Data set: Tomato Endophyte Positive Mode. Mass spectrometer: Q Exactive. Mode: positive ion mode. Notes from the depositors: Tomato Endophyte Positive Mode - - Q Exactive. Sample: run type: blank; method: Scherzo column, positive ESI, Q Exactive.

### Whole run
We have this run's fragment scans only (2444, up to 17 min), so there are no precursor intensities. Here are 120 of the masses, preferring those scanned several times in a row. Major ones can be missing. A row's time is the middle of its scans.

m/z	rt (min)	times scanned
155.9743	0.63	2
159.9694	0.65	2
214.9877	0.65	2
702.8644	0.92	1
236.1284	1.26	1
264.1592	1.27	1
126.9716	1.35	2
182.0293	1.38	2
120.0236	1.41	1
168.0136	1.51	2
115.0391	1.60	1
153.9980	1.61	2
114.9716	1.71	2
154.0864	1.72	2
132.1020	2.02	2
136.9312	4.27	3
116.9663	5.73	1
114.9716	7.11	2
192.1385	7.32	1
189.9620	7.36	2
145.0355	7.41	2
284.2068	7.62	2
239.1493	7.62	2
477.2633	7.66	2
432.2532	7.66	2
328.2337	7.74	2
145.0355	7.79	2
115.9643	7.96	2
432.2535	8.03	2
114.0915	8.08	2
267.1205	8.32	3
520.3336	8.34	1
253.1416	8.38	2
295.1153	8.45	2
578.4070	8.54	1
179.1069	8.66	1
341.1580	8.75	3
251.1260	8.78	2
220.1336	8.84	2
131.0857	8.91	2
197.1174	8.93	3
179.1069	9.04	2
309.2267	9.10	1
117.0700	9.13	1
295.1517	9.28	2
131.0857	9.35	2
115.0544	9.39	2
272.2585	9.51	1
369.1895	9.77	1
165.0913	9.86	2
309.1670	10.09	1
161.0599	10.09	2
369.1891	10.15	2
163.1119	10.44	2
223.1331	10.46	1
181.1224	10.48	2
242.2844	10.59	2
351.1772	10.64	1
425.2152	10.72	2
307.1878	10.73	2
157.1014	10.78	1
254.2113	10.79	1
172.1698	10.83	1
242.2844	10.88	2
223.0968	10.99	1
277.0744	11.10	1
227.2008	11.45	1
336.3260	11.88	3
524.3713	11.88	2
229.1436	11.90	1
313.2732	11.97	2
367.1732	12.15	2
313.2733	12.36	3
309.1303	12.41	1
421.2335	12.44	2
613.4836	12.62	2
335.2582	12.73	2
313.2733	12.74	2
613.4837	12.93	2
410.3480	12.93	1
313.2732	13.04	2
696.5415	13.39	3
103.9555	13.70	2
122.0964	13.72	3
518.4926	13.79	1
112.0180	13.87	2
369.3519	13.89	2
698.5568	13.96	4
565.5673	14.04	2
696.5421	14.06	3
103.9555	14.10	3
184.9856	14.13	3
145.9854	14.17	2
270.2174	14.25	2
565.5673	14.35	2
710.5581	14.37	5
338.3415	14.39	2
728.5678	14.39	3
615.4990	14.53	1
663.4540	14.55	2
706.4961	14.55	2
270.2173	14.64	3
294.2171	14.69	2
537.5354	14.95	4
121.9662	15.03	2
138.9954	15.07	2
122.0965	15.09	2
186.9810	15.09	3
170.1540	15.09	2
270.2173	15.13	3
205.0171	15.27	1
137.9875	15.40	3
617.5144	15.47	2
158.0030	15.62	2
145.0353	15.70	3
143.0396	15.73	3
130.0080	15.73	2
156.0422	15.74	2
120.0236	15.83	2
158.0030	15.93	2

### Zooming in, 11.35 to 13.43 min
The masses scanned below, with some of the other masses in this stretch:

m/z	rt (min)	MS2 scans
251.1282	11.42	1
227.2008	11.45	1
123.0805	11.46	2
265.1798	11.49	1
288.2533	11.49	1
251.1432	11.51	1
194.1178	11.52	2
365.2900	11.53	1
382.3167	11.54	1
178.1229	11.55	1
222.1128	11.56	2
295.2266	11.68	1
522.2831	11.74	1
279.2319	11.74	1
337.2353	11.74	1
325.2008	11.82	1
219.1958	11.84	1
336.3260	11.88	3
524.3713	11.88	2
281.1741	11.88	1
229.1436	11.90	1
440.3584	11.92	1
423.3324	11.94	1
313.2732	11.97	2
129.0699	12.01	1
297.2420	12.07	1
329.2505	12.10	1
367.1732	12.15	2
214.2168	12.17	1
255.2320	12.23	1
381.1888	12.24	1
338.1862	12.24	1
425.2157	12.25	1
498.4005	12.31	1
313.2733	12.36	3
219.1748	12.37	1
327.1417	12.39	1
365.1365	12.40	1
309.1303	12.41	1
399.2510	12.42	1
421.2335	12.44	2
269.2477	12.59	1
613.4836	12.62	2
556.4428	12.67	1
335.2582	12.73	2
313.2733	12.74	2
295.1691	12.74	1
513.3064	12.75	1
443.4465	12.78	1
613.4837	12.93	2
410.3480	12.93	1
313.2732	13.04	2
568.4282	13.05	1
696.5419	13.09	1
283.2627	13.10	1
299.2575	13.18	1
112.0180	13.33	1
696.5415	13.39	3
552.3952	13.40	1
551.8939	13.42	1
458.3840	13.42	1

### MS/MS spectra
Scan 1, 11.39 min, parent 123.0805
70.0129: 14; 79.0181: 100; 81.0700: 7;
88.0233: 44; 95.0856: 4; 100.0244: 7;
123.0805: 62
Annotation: Ion C8H11O+, likely [M+H]+ of C8H10O; structure open. (p = 0.96).
Peak assignments: 123.0805: C8H11O+ (precursor); 95.0856: C7H11+ (CO lost); 81.0700: C6H9+ (C2H2O lost); 79.0181: C5H3O+ (C3H8 lost)

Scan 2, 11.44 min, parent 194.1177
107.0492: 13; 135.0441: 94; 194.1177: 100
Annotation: Ion formula C11H16NO2+; adduct and structure open. (p = 0.99).
Peak assignments: 194.1177: C11H16NO2+ (precursor); 135.0441: C8H7O2+ (C3H9N lost); 107.0492: C7H7O+ (C4H9NO lost)

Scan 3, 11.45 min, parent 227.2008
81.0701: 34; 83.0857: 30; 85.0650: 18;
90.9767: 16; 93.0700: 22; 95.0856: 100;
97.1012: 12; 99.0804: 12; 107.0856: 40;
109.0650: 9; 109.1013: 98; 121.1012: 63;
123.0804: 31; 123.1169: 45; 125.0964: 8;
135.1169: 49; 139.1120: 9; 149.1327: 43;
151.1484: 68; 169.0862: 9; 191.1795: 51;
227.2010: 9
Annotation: Ion formula C14H27O2+; adduct and structure open. (p = 1.00).
Peak assignments: 227.2010: C14H27O2+ (precursor); 191.1795: C14H23+ (2 H2O lost); 151.1484: C11H19+ (C3H8O2 lost); 149.1327: C11H17+; 139.1120: C9H15O+ (C5H12O lost); 125.0964: C8H13O+ (C6H14O lost); 123.1169: C9H15+ (C5H12O2 lost); 123.0804: C8H11O+; 121.1012: C9H13+; 109.1013: C8H13+ (C6H14O2 lost); 109.0650: C7H9O+; 107.0856: C8H11+; 99.0804: C6H11O+ (C8H16O lost); 97.1012: C7H13+ (C7H14O2 lost); 95.0856: C7H11+ (C7H16O2 lost); 93.0700: C7H9+; 85.0650: C5H9O+ (C9H18O lost); 83.0857: C6H11+ (C8H16O2 lost); 81.0701: C6H9+ (C8H18O2 lost)

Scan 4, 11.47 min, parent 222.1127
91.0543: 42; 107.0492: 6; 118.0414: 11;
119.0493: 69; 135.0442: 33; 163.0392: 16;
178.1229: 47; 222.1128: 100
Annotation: Ion formula C12H16NO3+; adduct and structure open. (p = 1.00).
Peak assignments: 222.1128: C12H16NO3+ (precursor); 178.1229: C11H16NO+ (CO2 lost); 163.0392: C9H7O3+ (C3H9N lost); 135.0442: C8H7O2+ (C4H9NO lost); 119.0493: C8H7O+ (C4H9NO2 lost); 118.0414: C8H6O+•; 107.0492: C7H7O+ (C5H9NO2 lost); 91.0543: C7H7+ (C5H9NO3 lost)

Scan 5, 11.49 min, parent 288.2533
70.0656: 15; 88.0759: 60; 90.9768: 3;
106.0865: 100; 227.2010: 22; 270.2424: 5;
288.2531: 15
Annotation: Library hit: Lauryl diethanolamide; C16H33NO3; [M+H]+; CCCCCCCCCCCC(=O)N(CCO)CCO. Chain isomers are possible.
Peak assignments: 288.2531: C16H34NO3+ (precursor); 270.2424: C16H32NO2+ (H2O lost); 227.2010: C14H27O2+ (C2H7NO lost); 106.0865: C4H12NO2+ (C12H22O lost); 88.0759: C4H10NO+; 70.0656: C4H8N+

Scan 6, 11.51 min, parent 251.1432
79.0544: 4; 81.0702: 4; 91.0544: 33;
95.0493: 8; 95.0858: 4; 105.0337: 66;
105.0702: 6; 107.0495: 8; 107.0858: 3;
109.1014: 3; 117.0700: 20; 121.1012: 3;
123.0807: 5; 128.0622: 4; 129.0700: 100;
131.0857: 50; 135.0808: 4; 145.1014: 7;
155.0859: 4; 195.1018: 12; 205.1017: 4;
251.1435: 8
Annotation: Ion formula C18H19O+; adduct and structure open. (p = 0.99).
Peak assignments: 251.1435: C18H19O+ (precursor); 145.1014: C11H13+ (C7H6O lost); 135.0808: C9H11O+ (C9H8 lost); 131.0857: C10H11+ (C8H8O lost); 129.0700: C10H9+ (C8H10O lost); 123.0807: C8H11O+ (C10H8 lost); 117.0700: C9H9+ (C9H10O lost); 107.0495: C7H7O+ (C11H12 lost); 105.0702: C8H9+ (C10H10O lost); 105.0337: C7H5O+ (C11H14 lost); 95.0493: C6H7O+ (C12H12 lost); 91.0544: C7H7+ (C11H12O lost); 81.0702: C6H9+ (C12H10O lost); 79.0544: C6H7+ (C12H12O lost)

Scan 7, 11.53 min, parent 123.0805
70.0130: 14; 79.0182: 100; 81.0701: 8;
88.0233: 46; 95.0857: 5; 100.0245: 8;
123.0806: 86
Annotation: Ion C8H11O+, likely [M+H]+ of C8H10O; structure open. (p = 0.96).
Peak assignments: 123.0806: C8H11O+ (precursor); 95.0857: C7H11+ (CO lost); 81.0701: C6H9+ (C2H2O lost); 79.0182: C5H3O+ (C3H8 lost)

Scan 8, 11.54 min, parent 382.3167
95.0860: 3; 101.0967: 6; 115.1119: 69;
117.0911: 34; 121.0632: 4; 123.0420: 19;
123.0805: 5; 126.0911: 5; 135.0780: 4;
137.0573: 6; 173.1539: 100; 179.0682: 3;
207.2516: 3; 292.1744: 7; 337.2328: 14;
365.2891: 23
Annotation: Ion C19H44NO6+, likely [M+NH4]+ of C19H40O6; structure open. (p = 0.96). Class: Organooxygen compounds.
Peak assignments: 365.2891: C19H41O6+ (NH3 lost); 173.1539: C10H21O2+; 123.0805: C8H11O+; 117.0911: C6H13O2+; 115.1119: C7H15O+; 101.0967: C6H13O+
Chance of each structure for C19H40O6 [M+NH4]+: 5,8,11,14-tetramethyl-4,7,10,13,16-pentaoxaicosan-2-ol, CCCCOCC(C)OCC(C)OCC(C)OCC(C)OCC(C)O: 47%; CCCCOC(C)COC(C)COC(C)COC(C)COC(C)CO: 11%; CC(C)COC(C)COC(C)COC(C)COC(C)COC(C)CO: 9%; not listed: 33%

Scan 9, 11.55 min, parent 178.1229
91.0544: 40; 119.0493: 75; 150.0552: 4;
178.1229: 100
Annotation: Ion formula C11H16NO+; adduct and structure open. (p = 1.00).
Peak assignments: 178.1229: C11H16NO+ (precursor); 119.0493: C8H7O+ (C3H9N lost); 91.0544: C7H7+ (C4H9NO lost)
Chance of each structure for C11H16NO [M]+: [(E)-2-(4-hydroxyphenyl)ethenyl]-trimethylazanium, C[N+](C)(C)C=Cc1ccc(O)cc1: 12%; trimethyl(phenacyl)azanium, C[N+](C)(C)CC(=O)c1ccccc1: 10%; trimethyl-(4-methylbenzoyl)azanium, Cc1ccc(C(=O)[N+](C)(C)C)cc1: 6%; (2-formylphenyl)methyl-trimethylazanium, C[N+](C)(C)Cc1ccccc1C=O: 5%; not listed: 67%

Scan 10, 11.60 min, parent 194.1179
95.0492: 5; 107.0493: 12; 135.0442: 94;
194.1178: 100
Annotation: Ion formula C11H16NO2+; adduct and structure open. (p = 0.99).
Peak assignments: 194.1178: C11H16NO2+ (precursor); 135.0442: C8H7O2+ (C3H9N lost); 107.0493: C7H7O+ (C4H9NO lost); 95.0492: C6H7O+ (C5H9NO lost)

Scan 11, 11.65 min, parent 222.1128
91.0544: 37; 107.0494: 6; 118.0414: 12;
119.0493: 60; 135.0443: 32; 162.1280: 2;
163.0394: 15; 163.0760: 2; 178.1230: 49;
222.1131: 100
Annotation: Ion formula C12H16NO3+; adduct and structure open. (p = 1.00).
Peak assignments: 222.1131: C12H16NO3+ (precursor); 178.1230: C11H16NO+ (CO2 lost); 163.0394: C9H7O3+ (C3H9N lost); 135.0443: C8H7O2+ (C4H9NO lost); 119.0493: C8H7O+ (C4H9NO2 lost); 118.0414: C8H6O+•; 107.0494: C7H7O+ (C5H9NO2 lost); 91.0544: C7H7+ (C5H9NO3 lost)

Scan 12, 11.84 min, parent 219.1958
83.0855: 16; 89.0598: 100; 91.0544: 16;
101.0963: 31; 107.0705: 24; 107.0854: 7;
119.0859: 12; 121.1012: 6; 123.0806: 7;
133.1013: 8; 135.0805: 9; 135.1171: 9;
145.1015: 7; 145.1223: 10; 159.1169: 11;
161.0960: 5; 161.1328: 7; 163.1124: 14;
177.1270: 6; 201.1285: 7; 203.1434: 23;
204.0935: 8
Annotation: Ion C12H27O3+, likely [M+H]+ of C12H26O3; structure open. (p = 0.96).
Peak assignments: 145.1223: C8H17O2+ (C4H10O lost); 135.1171: C10H15+; 121.1012: C9H13+; 107.0854: C8H11+; 107.0705: C4H11O3+ (C8H16 lost); 101.0963: C6H13O+ (C6H14O2 lost); 83.0855: C6H11+

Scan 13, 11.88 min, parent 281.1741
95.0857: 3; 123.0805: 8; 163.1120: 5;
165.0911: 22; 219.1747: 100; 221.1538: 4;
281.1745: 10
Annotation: Best ion formula, uncertain: C16H25O4+. (p = 0.73).
Peak assignments: 281.1745: C16H25O4+ (precursor); 221.1538: C14H21O2+ (C2H4O2 lost); 219.1747: C15H23O+ (CH2O3 lost); 165.0911: C10H13O2+ (C6H12O2 lost); 163.1120: C11H15O+ (C5H10O3 lost); 123.0805: C8H11O+ (C8H14O3 lost)

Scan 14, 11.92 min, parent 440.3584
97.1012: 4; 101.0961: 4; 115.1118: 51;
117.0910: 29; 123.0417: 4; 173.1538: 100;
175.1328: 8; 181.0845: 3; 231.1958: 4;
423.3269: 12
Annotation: Ion C22H50NO7+, likely [M+NH4]+ of C22H46O7; structure open. (p = 0.98).
Peak assignments: 175.1328: C9H19O3+; 173.1538: C10H21O2+; 117.0910: C6H13O2+; 115.1118: C7H15O+; 101.0961: C6H13O+
Chance of each structure for C22H46O7 [M+NH4]+: CCCCOCC(C)OCC(C)OCC(C)OCC(C)OCC(C)OCC(C)O: 42%; CCCCOC(C)COC(C)COC(C)COC(C)COC(C)COC(C)CO: 18%; CC(C)COC(C)COC(C)COC(C)COC(C)COC(C)COC(C)CO: 9%; not listed: 31%

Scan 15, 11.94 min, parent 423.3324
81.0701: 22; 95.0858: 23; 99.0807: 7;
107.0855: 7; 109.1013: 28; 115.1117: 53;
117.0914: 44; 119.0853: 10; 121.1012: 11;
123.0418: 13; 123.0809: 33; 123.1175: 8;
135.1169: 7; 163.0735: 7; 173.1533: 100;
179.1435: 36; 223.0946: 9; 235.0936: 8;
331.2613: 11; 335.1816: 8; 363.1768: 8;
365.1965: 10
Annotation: Appears at about the same time as scan 14, and the two masses fit one molecule, C22H46O7, as [M+NH4]+ there and [M+H]+ here. The ion is then C22H47O7+.
Peak assignments: 179.1435: C12H19O+; 173.1533: C10H21O2+; 135.1169: C10H15+; 123.1175: C9H15+; 123.0809: C8H11O+; 121.1012: C9H13+; 119.0853: C9H11+; 117.0914: C6H13O2+; 115.1117: C7H15O+; 109.1013: C8H13+; 107.0855: C8H11+; 99.0807: C6H11O+; 95.0858: C7H11+; 81.0701: C6H9+
Chance of each structure for C22H46O7 [M+H]+: CC(C)COC(C)COC(C)COC(C)COC(C)COC(C)COC(C)CO: 21%; CCCCOCC(C)OCC(C)OCC(C)OCC(C)OCC(C)OCC(C)O: 18%; CCCCOC(C)COC(C)COC(C)COC(C)COC(C)COC(C)CO: 8%; not listed: 53%

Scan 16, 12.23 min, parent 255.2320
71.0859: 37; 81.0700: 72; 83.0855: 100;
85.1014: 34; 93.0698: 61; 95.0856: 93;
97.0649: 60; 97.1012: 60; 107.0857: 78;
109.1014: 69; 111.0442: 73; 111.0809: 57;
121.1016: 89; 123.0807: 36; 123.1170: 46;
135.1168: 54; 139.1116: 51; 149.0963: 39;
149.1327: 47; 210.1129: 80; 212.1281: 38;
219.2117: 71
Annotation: Neutral losses: 2 H2O to 219.2117. Fragments with one fitting formula: 139.1116 C9H15O+, 123.1170 C9H15+, 111.0809 C7H11O+, 109.1014 C8H13+, 97.1012 C7H13+, 97.0649 C6H9O+, 95.0856 C7H11+, 85.1014 C6H13+, 83.0855 C6H11+, 81.0700 C6H9+, 71.0859 C5H11+. No confident formula. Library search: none.

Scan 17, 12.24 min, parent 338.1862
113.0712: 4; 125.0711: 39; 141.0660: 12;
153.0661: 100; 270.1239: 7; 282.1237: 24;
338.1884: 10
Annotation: Ion C20H24N3O2+, likely [M+H]+ of C20H23N3O2; structure open. (p = 0.79).
Peak assignments: 338.1884: C20H24N3O2+ (precursor); 282.1237: C16H16N3O2+ (C4H8 lost); 270.1239: C15H16N3O2+ (C5H8 lost); 153.0661: C7H9N2O2+ (C13H15N lost); 141.0660: C6H9N2O2+ (C14H15N lost); 125.0711: C6H9N2O+
Chance of each structure for C20H23N3O2 [M+H]+: Astepyrazinol A, COc1nc(C)c(=O)[nH]c1Cc1c[nH]c2c(CC=C(C)C)cccc12: 50%; not listed: 50%

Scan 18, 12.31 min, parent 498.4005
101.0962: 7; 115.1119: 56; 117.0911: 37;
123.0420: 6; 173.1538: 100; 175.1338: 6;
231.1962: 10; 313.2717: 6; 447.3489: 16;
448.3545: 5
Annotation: Ion C25H56NO8+, likely [M+NH4]+ of C25H52O8; structure open. (p = 0.97). Class: Organooxygen compounds.
Peak assignments: 231.1962: C13H27O3+; 175.1338: C9H19O3+; 173.1538: C10H21O2+; 117.0911: C6H13O2+; 115.1119: C7H15O+; 101.0962: C6H13O+

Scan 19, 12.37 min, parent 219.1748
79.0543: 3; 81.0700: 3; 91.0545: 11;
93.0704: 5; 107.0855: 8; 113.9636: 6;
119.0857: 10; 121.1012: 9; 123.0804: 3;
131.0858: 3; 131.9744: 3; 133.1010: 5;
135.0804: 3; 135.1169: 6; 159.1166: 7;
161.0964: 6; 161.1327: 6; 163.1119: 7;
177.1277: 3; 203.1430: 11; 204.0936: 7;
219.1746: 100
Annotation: Ion formula C15H23O+; adduct and structure open. (p = 1.00).
Peak assignments: 219.1746: C15H23O+ (precursor); 203.1430: C14H19O+ (CH4 lost); 177.1277: C12H17O+ (C3H6 lost); 163.1119: C11H15O+ (C4H8 lost); 161.1327: C12H17+ (C3H6O lost); 161.0964: C11H13O+ (C4H10 lost); 159.1166: C12H15+ (C3H8O lost); 135.1169: C10H15+ (C5H8O lost); 135.0804: C9H11O+ (C6H12 lost); 133.1010: C10H13+ (C5H10O lost); 131.0858: C10H11+ (C5H12O lost); 123.0804: C8H11O+ (C7H12 lost); 121.1012: C9H13+ (C6H10O lost); 119.0857: C9H11+ (C6H12O lost); 107.0855: C8H11+ (C7H12O lost); 93.0704: C7H9+ (C8H14O lost); 91.0545: C7H7+ (C8H16O lost); 81.0700: C6H9+ (C9H14O lost); 79.0543: C6H7+ (C9H16O lost)

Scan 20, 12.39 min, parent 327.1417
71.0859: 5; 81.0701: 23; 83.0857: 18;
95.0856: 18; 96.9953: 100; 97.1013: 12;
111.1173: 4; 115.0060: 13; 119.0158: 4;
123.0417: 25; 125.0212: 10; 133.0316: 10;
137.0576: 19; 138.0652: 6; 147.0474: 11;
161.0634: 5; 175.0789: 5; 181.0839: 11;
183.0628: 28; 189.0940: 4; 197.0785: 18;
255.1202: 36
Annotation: Best ion formula, uncertain: C14H24NaO7+. This spectrum alone may not be enough to confirm it. (p = 0.73).
Peak assignments: 255.1202: C11H20NaO5+ (C3H4O2 lost); 197.0785: C8H14NaO4+ (C6H10O3 lost); 183.0628: C7H12NaO4+ (C7H12O3 lost); 181.0839: C8H14NaO3+ (C6H10O4 lost); 137.0576: C6H10NaO2+ (C8H14O5 lost); 125.0212: C4H6NaO3+; 123.0417: C5H8NaO2+; 111.1173: C8H15+; 97.1013: C7H13+; 95.0856: C7H11+; 83.0857: C6H11+; 81.0701: C6H9+; 71.0859: C5H11+

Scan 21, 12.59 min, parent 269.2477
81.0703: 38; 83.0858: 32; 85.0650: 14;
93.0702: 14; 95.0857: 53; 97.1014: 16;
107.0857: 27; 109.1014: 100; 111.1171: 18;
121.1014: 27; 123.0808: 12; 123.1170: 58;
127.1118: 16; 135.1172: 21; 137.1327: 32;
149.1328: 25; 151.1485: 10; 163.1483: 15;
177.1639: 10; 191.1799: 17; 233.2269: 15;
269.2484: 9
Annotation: Ion C17H33O2+, likely [M+H]+ of C17H32O2; structure open. (p = 0.83).
Peak assignments: 269.2484: C17H33O2+ (precursor); 233.2269: C17H29+ (2 H2O lost); 191.1799: C14H23+; 151.1485: C11H19+ (C6H14O2 lost); 137.1327: C10H17+ (C7H16O2 lost); 135.1172: C10H15+; 127.1118: C8H15O+ (C9H18O lost); 123.1170: C9H15+ (C8H18O2 lost); 123.0808: C8H11O+; 121.1014: C9H13+; 111.1171: C8H15+ (C9H18O2 lost); 109.1014: C8H13+ (C9H20O2 lost); 107.0857: C8H11+; 97.1014: C7H13+ (C10H20O2 lost); 95.0857: C7H11+ (C10H22O2 lost); 93.0702: C7H9+; 85.0650: C5H9O+ (C12H24O lost); 83.0858: C6H11+ (C11H22O2 lost); 81.0703: C6H9+ (C11H24O2 lost)

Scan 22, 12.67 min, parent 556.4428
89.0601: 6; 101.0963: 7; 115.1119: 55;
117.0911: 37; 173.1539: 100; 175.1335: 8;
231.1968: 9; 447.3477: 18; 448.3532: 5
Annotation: Ion C28H62NO9+, likely [M+NH4]+ of C28H58O9; structure open. (p = 0.98).
Peak assignments: 175.1335: C9H19O3+; 173.1539: C10H21O2+; 117.0911: C6H13O2+; 115.1119: C7H15O+; 101.0963: C6H13O+; 89.0601: C4H9O2+
Chance of each structure for C28H58O9 [M+NH4]+: CCCCOCC(C)OCC(C)OCC(C)OCC(C)OCC(C)OCC(C)OCC(C)OCC(C)O: 26%; CCCCOC(C)COC(C)COC(C)COC(C)COC(C)COC(C)COC(C)COC(C)CO: 6%; not listed: 68%

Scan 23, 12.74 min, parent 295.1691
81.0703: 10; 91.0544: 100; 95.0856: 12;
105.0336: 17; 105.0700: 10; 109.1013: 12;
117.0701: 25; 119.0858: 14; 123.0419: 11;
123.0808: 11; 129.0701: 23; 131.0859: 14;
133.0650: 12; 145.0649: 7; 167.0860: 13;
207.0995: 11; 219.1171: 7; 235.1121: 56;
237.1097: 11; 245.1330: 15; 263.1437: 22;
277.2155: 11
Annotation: Best ion formula, uncertain: C20H23O2+. (p = 0.74).
Peak assignments: 263.1437: C19H19O+ (CH4O lost); 245.1330: C19H17+; 235.1121: C17H15O+ (C3H8O lost); 219.1171: C17H15+ (C3H8O2 lost); 167.0860: C13H11+ (C7H12O2 lost); 145.0649: C10H9O+ (C10H14O lost); 133.0650: C9H9O+ (C11H14O lost); 131.0859: C10H11+ (C10H12O2 lost); 129.0701: C10H9+ (C10H14O2 lost); 123.0808: C8H11O+ (C12H12O lost); 119.0858: C9H11+ (C11H12O2 lost); 117.0701: C9H9+ (C11H14O2 lost); 109.1013: C8H13+ (C12H10O2 lost); 105.0700: C8H9+ (C12H14O2 lost); 105.0336: C7H5O+ (C13H18O lost); 95.0856: C7H11+; 91.0544: C7H7+; 81.0703: C6H9+

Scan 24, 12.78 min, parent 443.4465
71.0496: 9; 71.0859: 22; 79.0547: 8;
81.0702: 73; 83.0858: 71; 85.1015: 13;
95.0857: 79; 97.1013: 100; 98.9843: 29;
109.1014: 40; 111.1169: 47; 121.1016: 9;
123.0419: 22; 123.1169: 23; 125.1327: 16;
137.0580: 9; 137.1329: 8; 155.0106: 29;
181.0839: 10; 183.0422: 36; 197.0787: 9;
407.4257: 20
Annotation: Ion C28H59O3+, likely [M+H]+ of C28H58O3; structure open. (p = 0.95). Class: Fatty Acyls.
Peak assignments: 407.4257: C28H55O+ (2 H2O lost); 137.1329: C10H17+; 125.1327: C9H17+; 123.1169: C9H15+; 121.1016: C9H13+; 111.1169: C8H15+; 109.1014: C8H13+; 97.1013: C7H13+; 95.0857: C7H11+; 85.1015: C6H13+; 83.0858: C6H11+; 81.0702: C6H9+; 79.0547: C6H7+; 71.0859: C5H11+; 71.0496: C4H7O+
Chance of each structure for C28H58O3 [M+H]+: octacosane-1,10,28-triol, OCCCCCCCCCCCCCCCCCCC(O)CCCCCCCCCO: 17%; octacosane-1,3,27-triol, CC(O)CCCCCCCCCCCCCCCCCCCCCCCC(O)CCO: 6%; not listed: 77%

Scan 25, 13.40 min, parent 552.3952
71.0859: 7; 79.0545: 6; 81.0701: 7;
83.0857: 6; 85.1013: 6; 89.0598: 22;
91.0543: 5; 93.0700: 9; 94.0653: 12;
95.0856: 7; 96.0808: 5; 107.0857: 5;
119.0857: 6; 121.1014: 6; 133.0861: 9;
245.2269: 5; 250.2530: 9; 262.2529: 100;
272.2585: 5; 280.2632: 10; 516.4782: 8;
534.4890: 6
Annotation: Fragments with one fitting formula: 133.0861 C6H13O3+, 121.1014 C9H13+, 119.0857 C9H11+, 95.0856 C7H11+, 94.0653 C6H8N+, 93.0700 C7H9+, 91.0543 C7H7+, 89.0598 C4H9O2+, 85.1013 C6H13+, 83.0857 C6H11+, 81.0701 C6H9+, 79.0545 C6H7+, 71.0859 C5H11+. Often a marker: 89.0598 (polyethylene glycol unit); isomers are possible. No confident formula. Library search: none.

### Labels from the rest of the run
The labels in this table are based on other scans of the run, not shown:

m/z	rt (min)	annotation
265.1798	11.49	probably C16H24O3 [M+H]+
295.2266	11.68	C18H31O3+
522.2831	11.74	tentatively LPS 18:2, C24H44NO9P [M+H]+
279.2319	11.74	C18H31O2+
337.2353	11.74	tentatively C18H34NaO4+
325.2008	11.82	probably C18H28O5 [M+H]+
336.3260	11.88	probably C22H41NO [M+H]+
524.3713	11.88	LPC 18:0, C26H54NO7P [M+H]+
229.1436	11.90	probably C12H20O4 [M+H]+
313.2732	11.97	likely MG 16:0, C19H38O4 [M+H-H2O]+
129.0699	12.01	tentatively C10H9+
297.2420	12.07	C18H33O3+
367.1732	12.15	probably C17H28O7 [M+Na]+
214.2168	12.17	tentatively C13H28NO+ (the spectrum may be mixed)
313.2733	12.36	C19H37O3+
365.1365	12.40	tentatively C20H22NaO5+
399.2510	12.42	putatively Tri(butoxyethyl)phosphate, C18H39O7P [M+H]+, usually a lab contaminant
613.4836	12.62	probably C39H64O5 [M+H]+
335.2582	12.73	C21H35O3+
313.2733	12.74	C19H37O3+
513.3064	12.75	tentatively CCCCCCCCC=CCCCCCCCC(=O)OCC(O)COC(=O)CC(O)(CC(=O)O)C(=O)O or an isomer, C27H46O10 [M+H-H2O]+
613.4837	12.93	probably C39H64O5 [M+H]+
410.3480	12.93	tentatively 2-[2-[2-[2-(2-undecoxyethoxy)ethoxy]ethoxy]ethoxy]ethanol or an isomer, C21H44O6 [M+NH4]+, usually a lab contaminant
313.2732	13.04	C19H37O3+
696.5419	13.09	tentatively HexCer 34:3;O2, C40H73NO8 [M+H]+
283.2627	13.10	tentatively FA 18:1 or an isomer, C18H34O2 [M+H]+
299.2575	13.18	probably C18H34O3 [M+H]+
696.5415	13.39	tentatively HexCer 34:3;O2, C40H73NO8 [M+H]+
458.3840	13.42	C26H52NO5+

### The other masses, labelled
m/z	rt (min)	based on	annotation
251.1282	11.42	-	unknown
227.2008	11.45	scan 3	C14H27O2+
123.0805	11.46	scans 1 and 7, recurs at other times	probably C8H10O [M+H]+ (perhaps background, or a peak's tail)
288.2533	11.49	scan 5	putatively Lauryl diethanolamide or an isomer, C16H33NO3 [M+H]+, usually a lab contaminant
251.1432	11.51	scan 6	C18H19O+
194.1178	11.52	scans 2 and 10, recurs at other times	C11H16NO2+ (perhaps background, or a peak's tail)
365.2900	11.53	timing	probably [M+H]+ of the molecule that gives 382.3167 (C19H40O6)
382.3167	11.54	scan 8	probably C19H40O6 [M+NH4]+
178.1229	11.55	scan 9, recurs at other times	C11H16NO+ (perhaps background, or a peak's tail)
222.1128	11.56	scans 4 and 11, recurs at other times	C12H16NO3+ (perhaps background, or a peak's tail)
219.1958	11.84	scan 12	probably C12H26O3 [M+H]+
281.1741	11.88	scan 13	tentatively C16H25O4+
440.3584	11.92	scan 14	probably C22H46O7 [M+NH4]+
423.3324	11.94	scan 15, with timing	probably [M+H]+ of the molecule that gives 440.3584 (C22H46O7)
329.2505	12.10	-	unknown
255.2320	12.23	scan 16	unknown
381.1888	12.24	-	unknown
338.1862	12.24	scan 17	probably C20H23N3O2 [M+H]+
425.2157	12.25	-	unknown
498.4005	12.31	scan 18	probably C25H52O8 [M+NH4]+
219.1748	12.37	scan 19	C15H23O+
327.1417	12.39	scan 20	tentatively C14H24NaO7+
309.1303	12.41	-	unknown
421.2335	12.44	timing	probably [M+Na]+ of the molecule that gives 399.2510 (putatively Tri(butoxyethyl)phosphate), usually a lab contaminant
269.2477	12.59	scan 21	probably C17H32O2 [M+H]+
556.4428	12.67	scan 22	probably C28H58O9 [M+NH4]+
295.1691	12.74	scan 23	tentatively C20H23O2+
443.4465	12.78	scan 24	probably C28H58O3 [M+H]+
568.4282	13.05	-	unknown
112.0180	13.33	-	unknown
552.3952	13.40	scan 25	unknown
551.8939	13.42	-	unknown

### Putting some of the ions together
- At 11.54 min, 2 masses probably come from one molecule, C19H40O6: 382.3167 [M+NH4]+ and 365.2900 [M+H]+.
- At 11.92 min, 2 masses probably come from one molecule, C22H46O7: 440.3584 [M+NH4]+ and 423.3324 [M+H]+.
- At 12.42 min, 2 masses probably come from one molecule, putatively Tri(butoxyethyl)phosphate (C18H39O7P), usually a lab contaminant: 399.2510 [M+H]+ and 421.2335 [M+Na]+.